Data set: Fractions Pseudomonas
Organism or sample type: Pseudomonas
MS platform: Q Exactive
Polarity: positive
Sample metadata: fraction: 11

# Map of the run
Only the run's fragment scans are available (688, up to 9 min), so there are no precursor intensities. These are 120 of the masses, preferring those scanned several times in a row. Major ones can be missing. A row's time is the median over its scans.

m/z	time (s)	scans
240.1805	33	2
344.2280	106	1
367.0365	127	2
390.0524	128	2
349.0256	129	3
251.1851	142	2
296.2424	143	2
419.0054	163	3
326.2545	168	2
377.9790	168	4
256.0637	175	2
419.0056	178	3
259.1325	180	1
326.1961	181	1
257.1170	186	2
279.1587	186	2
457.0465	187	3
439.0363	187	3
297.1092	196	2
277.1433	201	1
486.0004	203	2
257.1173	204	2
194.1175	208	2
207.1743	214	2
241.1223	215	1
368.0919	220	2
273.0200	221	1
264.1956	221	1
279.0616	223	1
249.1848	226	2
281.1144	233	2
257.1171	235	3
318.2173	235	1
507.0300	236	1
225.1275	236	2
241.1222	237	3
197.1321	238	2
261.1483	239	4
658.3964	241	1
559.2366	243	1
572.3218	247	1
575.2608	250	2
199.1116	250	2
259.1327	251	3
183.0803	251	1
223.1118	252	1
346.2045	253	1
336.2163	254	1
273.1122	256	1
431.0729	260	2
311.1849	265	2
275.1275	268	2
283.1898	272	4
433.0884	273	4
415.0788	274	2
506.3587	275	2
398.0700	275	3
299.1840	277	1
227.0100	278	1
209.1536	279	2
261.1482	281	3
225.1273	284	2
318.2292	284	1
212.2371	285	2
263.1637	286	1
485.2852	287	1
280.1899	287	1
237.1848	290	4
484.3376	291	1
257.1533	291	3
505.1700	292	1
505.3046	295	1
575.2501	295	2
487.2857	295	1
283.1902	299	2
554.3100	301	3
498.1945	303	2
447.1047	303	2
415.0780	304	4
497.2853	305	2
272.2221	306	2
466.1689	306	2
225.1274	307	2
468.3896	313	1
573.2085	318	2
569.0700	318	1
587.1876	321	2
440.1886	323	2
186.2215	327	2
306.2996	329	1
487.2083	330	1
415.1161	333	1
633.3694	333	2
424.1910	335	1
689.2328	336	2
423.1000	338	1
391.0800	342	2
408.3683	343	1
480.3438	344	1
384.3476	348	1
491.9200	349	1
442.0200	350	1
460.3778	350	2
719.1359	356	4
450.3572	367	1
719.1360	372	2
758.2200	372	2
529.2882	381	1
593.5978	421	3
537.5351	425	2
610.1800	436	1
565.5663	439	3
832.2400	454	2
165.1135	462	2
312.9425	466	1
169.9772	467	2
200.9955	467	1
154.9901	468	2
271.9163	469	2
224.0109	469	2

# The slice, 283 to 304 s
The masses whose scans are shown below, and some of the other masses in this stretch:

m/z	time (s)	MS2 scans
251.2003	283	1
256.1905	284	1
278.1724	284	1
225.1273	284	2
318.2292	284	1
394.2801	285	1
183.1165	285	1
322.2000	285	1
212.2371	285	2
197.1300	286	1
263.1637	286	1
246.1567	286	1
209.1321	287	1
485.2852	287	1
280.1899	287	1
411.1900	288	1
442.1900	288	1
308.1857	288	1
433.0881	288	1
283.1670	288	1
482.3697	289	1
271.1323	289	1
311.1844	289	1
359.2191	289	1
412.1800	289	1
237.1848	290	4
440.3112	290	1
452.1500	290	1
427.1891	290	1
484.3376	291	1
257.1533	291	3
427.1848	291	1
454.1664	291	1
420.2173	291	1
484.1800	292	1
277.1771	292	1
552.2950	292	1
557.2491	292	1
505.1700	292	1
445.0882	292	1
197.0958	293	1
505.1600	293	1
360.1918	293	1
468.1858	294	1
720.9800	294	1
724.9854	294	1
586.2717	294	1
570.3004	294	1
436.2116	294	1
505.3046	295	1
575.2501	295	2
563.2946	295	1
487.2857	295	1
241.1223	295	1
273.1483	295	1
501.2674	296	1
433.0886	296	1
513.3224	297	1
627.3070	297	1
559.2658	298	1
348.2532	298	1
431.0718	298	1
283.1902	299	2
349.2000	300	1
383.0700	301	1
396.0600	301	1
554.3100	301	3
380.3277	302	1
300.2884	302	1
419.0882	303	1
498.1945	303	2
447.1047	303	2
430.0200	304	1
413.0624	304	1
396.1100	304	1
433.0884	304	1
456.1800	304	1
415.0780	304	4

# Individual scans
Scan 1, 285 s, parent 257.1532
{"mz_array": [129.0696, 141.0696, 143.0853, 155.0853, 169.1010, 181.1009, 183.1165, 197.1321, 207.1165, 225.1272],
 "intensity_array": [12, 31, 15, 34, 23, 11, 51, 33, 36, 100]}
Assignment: The ion is C17H21O2+.

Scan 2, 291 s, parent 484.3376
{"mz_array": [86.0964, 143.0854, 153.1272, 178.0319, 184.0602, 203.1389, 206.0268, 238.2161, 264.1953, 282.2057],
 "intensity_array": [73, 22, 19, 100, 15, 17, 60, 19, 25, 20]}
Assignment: Likely formula C25H45N3O6 ([M+H]+, ion C25H46N3O6+). Class: Peptidomimetics. This scan alone may not settle the call.

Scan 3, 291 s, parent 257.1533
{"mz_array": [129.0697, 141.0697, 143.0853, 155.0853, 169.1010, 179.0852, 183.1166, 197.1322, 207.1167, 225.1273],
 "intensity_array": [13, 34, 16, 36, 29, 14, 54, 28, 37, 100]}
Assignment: The ion is C17H21O2+.

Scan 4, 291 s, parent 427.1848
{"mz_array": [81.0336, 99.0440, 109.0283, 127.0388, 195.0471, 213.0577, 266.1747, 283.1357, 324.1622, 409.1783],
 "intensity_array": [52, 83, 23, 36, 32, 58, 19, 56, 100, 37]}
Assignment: Low-mass fragments fit 127.0388 C6H7O3+, 109.0283 C6H5O2+, 99.0440 C5H7O2+, 81.0336 C5H5O+.

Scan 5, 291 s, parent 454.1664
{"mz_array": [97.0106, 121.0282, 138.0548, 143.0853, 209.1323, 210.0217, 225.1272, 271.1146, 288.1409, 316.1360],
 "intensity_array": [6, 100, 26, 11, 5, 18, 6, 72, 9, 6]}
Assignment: Tentative formulas, best first: C25H28NO5S+, score 0.22. Low-mass fragments fit 143.0853 C11H11+.

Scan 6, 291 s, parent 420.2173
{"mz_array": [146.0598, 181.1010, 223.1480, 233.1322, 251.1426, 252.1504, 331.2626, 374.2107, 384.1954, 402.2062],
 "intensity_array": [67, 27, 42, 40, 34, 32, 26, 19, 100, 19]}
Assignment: Best ion formula, uncertain: C26H30NO4+.

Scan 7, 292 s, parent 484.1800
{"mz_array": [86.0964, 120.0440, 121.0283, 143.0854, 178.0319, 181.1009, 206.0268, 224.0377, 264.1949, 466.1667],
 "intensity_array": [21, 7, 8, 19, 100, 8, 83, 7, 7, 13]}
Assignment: Tentative formulas, best first: C26H30NO6S+, score 0.20. Low-mass fragments fit 143.0854 C11H11+, 86.0964 C5H12N+. Commonly read as 86.0964 (leucine or isoleucine immonium), though other structures fit.

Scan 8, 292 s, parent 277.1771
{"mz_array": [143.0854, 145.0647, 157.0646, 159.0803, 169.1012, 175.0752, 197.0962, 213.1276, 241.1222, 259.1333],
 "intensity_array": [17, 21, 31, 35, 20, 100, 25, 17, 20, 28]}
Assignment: The ion is C15H26NaO3+. Another ion of the same compound would help confirm this. Much of the strong signal is not assigned to this ion.

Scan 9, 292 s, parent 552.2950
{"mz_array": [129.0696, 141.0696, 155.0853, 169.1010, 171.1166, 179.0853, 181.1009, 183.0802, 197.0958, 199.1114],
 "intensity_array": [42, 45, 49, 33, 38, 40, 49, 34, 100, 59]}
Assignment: Likely formula C32H38O7 ([M+NH4]+, ion C32H42NO7+).

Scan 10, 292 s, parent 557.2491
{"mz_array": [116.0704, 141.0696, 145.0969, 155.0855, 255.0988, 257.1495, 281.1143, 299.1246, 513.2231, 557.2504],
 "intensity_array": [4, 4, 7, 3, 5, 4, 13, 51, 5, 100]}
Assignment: Appears at about the same time as scan 9, and together they fit one molecule, C32H38O7, as [M+NH4]+ there and [M+Na]+ here. The ion is then C32H38NaO7+.

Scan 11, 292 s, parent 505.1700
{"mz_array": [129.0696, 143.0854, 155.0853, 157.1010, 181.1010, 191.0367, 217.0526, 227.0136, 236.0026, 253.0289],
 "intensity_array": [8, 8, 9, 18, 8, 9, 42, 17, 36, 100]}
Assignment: Low-mass fragments fit 157.1010 C12H13+, 155.0853 C12H11+, 143.0854 C11H11+, 129.0696 C10H9+.

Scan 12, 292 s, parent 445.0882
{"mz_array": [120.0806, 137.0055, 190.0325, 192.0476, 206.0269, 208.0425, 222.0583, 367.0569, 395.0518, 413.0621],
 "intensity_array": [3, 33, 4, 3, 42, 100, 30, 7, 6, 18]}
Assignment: Best ion formula, uncertain: C21H21N2O5S2+.

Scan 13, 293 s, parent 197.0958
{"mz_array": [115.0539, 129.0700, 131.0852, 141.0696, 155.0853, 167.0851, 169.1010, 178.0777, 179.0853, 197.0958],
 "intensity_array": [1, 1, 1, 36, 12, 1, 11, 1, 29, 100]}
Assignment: Fragments: 179.0853 C14H11+, 155.0853 C12H11+, 141.0696 C11H9+. The ion is C14H13O+.

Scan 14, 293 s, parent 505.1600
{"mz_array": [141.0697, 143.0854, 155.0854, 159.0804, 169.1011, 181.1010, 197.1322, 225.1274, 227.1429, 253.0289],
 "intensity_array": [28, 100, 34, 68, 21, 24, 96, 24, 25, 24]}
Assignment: Tentative formulas, best first: C25H30O9P+, score 0.15; C27H25N2O8+, score 0.08. Low-mass fragments fit 169.1011 C13H13+, 155.0854 C12H11+, 143.0854 C11H11+, 141.0697 C11H9+.

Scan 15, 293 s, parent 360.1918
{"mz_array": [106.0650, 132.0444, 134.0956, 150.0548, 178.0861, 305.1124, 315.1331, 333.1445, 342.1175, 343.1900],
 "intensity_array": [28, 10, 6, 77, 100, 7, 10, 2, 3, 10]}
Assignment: [M+NH4]+ of C19H22N2O4, probably CCOC(=O)Nc1ccc(Cc2ccc(NC(=O)OCC)cc2)cc1.
Ranked candidates for C19H22N2O4 [M+NH4]+: CCOC(=O)Nc1ccc(Cc2ccc(NC(=O)OCC)cc2)cc1 (71%); something else (29%)

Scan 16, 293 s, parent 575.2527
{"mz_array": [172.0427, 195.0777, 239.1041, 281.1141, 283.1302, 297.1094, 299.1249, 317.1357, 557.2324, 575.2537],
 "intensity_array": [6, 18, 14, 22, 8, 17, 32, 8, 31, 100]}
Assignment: Not annotated.

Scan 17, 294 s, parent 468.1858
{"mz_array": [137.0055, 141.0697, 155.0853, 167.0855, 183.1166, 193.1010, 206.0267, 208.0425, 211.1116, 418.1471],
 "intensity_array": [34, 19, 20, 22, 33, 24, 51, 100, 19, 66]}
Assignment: Tentative formulas, best first: C26H30NO5S+, score 0.11. Low-mass fragments fit 155.0853 C12H11+, 141.0697 C11H9+.

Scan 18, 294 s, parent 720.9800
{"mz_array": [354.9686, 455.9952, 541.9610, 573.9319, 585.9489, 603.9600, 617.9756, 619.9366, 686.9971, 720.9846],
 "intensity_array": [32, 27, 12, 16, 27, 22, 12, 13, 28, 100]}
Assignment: No annotation.

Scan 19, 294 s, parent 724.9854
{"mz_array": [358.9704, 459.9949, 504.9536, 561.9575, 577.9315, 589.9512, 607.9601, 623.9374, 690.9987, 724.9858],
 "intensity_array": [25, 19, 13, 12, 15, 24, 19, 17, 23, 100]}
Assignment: Precursor loses H2S to 690.9987.

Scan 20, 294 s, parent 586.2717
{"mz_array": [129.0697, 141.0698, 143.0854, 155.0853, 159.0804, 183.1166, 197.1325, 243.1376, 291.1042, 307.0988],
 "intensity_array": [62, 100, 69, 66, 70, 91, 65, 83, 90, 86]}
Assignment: Low-mass fragments fit 155.0853 C12H11+, 143.0854 C11H11+, 141.0698 C11H9+, 129.0697 C10H9+.

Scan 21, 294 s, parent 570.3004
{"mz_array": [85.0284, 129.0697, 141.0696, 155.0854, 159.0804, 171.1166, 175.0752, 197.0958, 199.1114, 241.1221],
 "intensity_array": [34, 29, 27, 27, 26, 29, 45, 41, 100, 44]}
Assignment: Tentative formulas, best first: C39H40NO3+, score 0.37. Low-mass fragments fit 171.1166 C13H15+, 155.0854 C12H11+, 141.0696 C11H9+, 129.0697 C10H9+, 85.0284 C4H5O2+.

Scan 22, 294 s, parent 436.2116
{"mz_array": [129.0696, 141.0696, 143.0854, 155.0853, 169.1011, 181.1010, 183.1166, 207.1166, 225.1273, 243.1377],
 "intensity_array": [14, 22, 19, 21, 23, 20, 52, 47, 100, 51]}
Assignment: Best ion formula, uncertain: C26H30NO5+.

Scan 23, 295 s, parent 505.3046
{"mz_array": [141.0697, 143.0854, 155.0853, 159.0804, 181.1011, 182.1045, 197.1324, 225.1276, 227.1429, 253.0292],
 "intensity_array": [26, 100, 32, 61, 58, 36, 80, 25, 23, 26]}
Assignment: Tentative formulas, best first: C31H41N2O4+, score 0.11. Low-mass fragments fit 155.0853 C12H11+, 143.0854 C11H11+, 141.0697 C11H9+.

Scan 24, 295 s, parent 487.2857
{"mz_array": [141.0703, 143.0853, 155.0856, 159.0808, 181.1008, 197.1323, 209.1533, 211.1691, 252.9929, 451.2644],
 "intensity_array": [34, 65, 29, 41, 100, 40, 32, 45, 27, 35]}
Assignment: Tentative formulas, best first: C32H39O4+, score 0.44. Precursor loses 2 H2O to 451.2644. Low-mass fragments fit 155.0856 C12H11+, 143.0853 C11H11+, 141.0703 C11H9+.

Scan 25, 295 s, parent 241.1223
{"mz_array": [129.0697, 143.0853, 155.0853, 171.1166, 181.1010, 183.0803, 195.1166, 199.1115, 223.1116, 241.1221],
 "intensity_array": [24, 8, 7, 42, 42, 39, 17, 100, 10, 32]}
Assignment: The ion is C16H17O2+.

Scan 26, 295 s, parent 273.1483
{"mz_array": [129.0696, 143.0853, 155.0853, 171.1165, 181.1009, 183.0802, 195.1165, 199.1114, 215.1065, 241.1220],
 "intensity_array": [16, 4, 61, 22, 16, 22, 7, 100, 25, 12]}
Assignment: Peaks explained: 215.1065 C14H15O2+, 199.1114 C14H15O+, 155.0853 C12H11+. The ion is C17H21O3+.

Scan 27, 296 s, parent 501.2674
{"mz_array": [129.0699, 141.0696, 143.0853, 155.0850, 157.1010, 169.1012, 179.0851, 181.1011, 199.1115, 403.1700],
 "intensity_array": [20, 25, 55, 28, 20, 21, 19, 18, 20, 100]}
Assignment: Tentative formulas, best first: C24H38N4NaO6+, score 0.08. Low-mass fragments fit 169.1012 C13H13+, 155.0850 C12H11+, 143.0853 C11H11+, 141.0696 C11H9+, 129.0699 C10H9+.

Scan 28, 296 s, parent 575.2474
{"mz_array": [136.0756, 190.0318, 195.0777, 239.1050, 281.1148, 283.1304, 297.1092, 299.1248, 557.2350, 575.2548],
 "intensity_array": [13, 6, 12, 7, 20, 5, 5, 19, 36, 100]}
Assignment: Tentative formulas, best first: C29H34F3N4O5+, score 0.13. Precursor loses H2O to 557.2350. Low-mass fragments fit 136.0756 C8H10NO+. Commonly read as 136.0756 (tyrosine immonium), though other structures fit.

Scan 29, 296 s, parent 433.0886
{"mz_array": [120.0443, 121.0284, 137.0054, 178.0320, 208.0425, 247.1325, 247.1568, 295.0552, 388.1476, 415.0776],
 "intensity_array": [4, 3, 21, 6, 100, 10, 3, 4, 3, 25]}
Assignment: Assigned ions: 415.0776 C20H19N2O4S2+, 208.0425 C10H10NO2S+, 178.0320 C9H8NOS+, 137.0054 C7H5OS+, 120.0443 C7H6NO+. Likely formula C20H20N2O5S2 ([M+H]+, ion C20H21N2O5S2+). Class: Phenols.

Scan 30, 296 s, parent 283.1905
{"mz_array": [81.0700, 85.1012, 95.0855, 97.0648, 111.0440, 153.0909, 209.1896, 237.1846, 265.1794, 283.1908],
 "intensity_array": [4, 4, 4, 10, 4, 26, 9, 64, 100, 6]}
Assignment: Likely formula C16H26O4 ([M+H]+, ion C16H27O4+).

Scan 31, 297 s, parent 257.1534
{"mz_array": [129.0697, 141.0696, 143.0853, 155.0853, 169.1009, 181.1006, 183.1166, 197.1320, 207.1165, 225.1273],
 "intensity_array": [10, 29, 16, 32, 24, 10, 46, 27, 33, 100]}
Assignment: Fragments: 225.1273 C16H17O+, 207.1165 C16H15+, 183.1166 C14H15+, 155.0853 C12H11+. The ion is C17H21O2+.

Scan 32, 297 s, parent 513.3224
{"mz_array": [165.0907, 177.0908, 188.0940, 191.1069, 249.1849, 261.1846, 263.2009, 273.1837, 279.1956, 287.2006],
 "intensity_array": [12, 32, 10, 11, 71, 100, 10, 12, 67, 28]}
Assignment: Tentative formulas, best first: C31H45O6+, score 0.32.

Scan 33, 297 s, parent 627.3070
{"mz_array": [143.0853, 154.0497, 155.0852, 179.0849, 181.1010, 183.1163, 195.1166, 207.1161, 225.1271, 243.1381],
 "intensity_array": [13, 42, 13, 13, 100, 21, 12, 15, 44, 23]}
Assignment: Low-mass fragments fit 155.0852 C12H11+, 154.0497 C7H8NO3+, 143.0853 C11H11+.

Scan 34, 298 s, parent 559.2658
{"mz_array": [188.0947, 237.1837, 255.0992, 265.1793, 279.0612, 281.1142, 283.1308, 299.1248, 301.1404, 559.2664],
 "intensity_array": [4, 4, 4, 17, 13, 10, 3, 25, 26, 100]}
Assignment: Assigned product ions: 301.1404 C16H22NaO4+, 299.1248 C16H20NaO4+. Best ion formula, uncertain: C32H40NaO7+. Class: Benzopyrans.

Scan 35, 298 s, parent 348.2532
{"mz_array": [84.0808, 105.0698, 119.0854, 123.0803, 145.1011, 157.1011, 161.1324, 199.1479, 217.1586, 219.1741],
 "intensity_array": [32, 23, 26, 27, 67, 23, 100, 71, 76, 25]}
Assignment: The ion is C21H34NO3+.

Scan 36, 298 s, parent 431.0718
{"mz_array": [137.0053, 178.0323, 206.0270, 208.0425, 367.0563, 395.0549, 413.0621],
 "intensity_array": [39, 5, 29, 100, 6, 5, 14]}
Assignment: Likely formula C20H18N2O5S2 ([M+H]+, ion C20H19N2O5S2+).

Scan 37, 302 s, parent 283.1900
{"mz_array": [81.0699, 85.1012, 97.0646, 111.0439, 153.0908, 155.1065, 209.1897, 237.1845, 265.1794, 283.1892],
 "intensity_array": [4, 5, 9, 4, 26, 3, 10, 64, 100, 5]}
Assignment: Fragment formulas: 265.1794 C16H25O3+, 237.1845 C15H25O2+, 153.0908 C9H13O2+. Likely formula C16H26O4 ([M+H]+, ion C16H27O4+).

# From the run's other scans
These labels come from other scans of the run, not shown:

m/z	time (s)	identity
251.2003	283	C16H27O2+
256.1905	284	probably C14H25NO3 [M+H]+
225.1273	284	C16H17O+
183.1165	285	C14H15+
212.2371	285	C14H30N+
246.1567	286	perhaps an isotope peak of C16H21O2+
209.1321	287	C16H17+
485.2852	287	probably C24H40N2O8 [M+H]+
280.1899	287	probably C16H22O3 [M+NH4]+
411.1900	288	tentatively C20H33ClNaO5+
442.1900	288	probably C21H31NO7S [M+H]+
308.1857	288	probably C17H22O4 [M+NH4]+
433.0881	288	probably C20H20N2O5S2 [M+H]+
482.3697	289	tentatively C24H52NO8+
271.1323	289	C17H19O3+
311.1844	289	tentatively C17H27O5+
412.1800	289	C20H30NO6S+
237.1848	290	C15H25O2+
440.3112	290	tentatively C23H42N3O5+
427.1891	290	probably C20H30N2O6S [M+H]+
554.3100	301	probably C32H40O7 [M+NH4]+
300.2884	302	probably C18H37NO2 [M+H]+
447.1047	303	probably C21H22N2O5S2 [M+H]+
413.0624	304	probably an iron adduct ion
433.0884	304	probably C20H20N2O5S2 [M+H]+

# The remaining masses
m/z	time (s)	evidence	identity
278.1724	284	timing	probably [M+Na]+ of the molecule that gives 256.1905 (C14H25NO3)
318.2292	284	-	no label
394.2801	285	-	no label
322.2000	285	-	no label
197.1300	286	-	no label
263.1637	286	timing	probably [M+H]+ of the molecule that gives 280.1899 (C16H22O3)
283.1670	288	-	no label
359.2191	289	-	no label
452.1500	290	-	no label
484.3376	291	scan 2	probably C25H45N3O6 [M+H]+
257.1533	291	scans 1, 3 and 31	C17H21O2+
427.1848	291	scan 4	no label
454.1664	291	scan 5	no label
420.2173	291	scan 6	tentatively C26H30NO4+
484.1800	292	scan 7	no label
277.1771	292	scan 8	probably C15H26NaO3+ (the spectrum may be mixed)
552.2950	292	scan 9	probably C32H38O7 [M+NH4]+
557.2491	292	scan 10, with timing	probably [M+Na]+ of the molecule that gives 552.2950 (C32H38O7)
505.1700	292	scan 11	no label
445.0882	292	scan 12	tentatively C21H21N2O5S2+
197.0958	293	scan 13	C14H13O+
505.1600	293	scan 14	no label
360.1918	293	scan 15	likely CCOC(=O)Nc1ccc(Cc2ccc(NC(=O)OCC)cc2)cc1, C19H22N2O4 [M+NH4]+, usually a lab contaminant
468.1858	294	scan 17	no label
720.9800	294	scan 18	no label
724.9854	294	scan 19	no label
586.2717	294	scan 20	no label
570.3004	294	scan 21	no label
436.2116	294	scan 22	tentatively C26H30NO5+
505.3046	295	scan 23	no label
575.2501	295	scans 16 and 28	no label
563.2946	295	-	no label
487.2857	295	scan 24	no label
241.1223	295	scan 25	C16H17O2+
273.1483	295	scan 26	C17H21O3+
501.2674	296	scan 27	no label
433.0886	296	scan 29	probably C20H20N2O5S2 [M+H]+
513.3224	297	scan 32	no label
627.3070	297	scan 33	no label
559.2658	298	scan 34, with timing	probably [M+Na]+ of the molecule that gives 554.3100 (C32H40O7)
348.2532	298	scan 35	C21H34NO3+
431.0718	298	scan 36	probably C20H18N2O5S2 [M+H]+
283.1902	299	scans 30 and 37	probably C16H26O4 [M+H]+
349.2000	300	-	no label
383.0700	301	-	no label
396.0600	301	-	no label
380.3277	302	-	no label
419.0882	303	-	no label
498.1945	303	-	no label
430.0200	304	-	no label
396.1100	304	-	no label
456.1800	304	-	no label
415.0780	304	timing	probably [M+H-H2O]+ of the molecule that gives 433.0884 (C20H20N2O5S2)

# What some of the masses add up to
- At 284 s, 2 masses probably come from one molecule, C14H25NO3: 256.1905 [M+H]+ and 278.1724 [M+Na]+.
- At 287 s, 2 masses probably come from one molecule, C16H22O3: 280.1899 [M+NH4]+ and 263.1637 [M+H]+.
- At 292 s, 2 masses probably come from one molecule, C32H38O7: 552.2950 [M+NH4]+ and 557.2491 [M+Na]+.
- At 301 s, 2 masses probably come from one molecule, C32H40O7: 554.3100 [M+NH4]+ and 559.2658 [M+Na]+.
- At 304 s, 2 masses probably come from one molecule, C20H20N2O5S2: 433.0884 [M+H]+ and 415.0780 [M+H-H2O]+.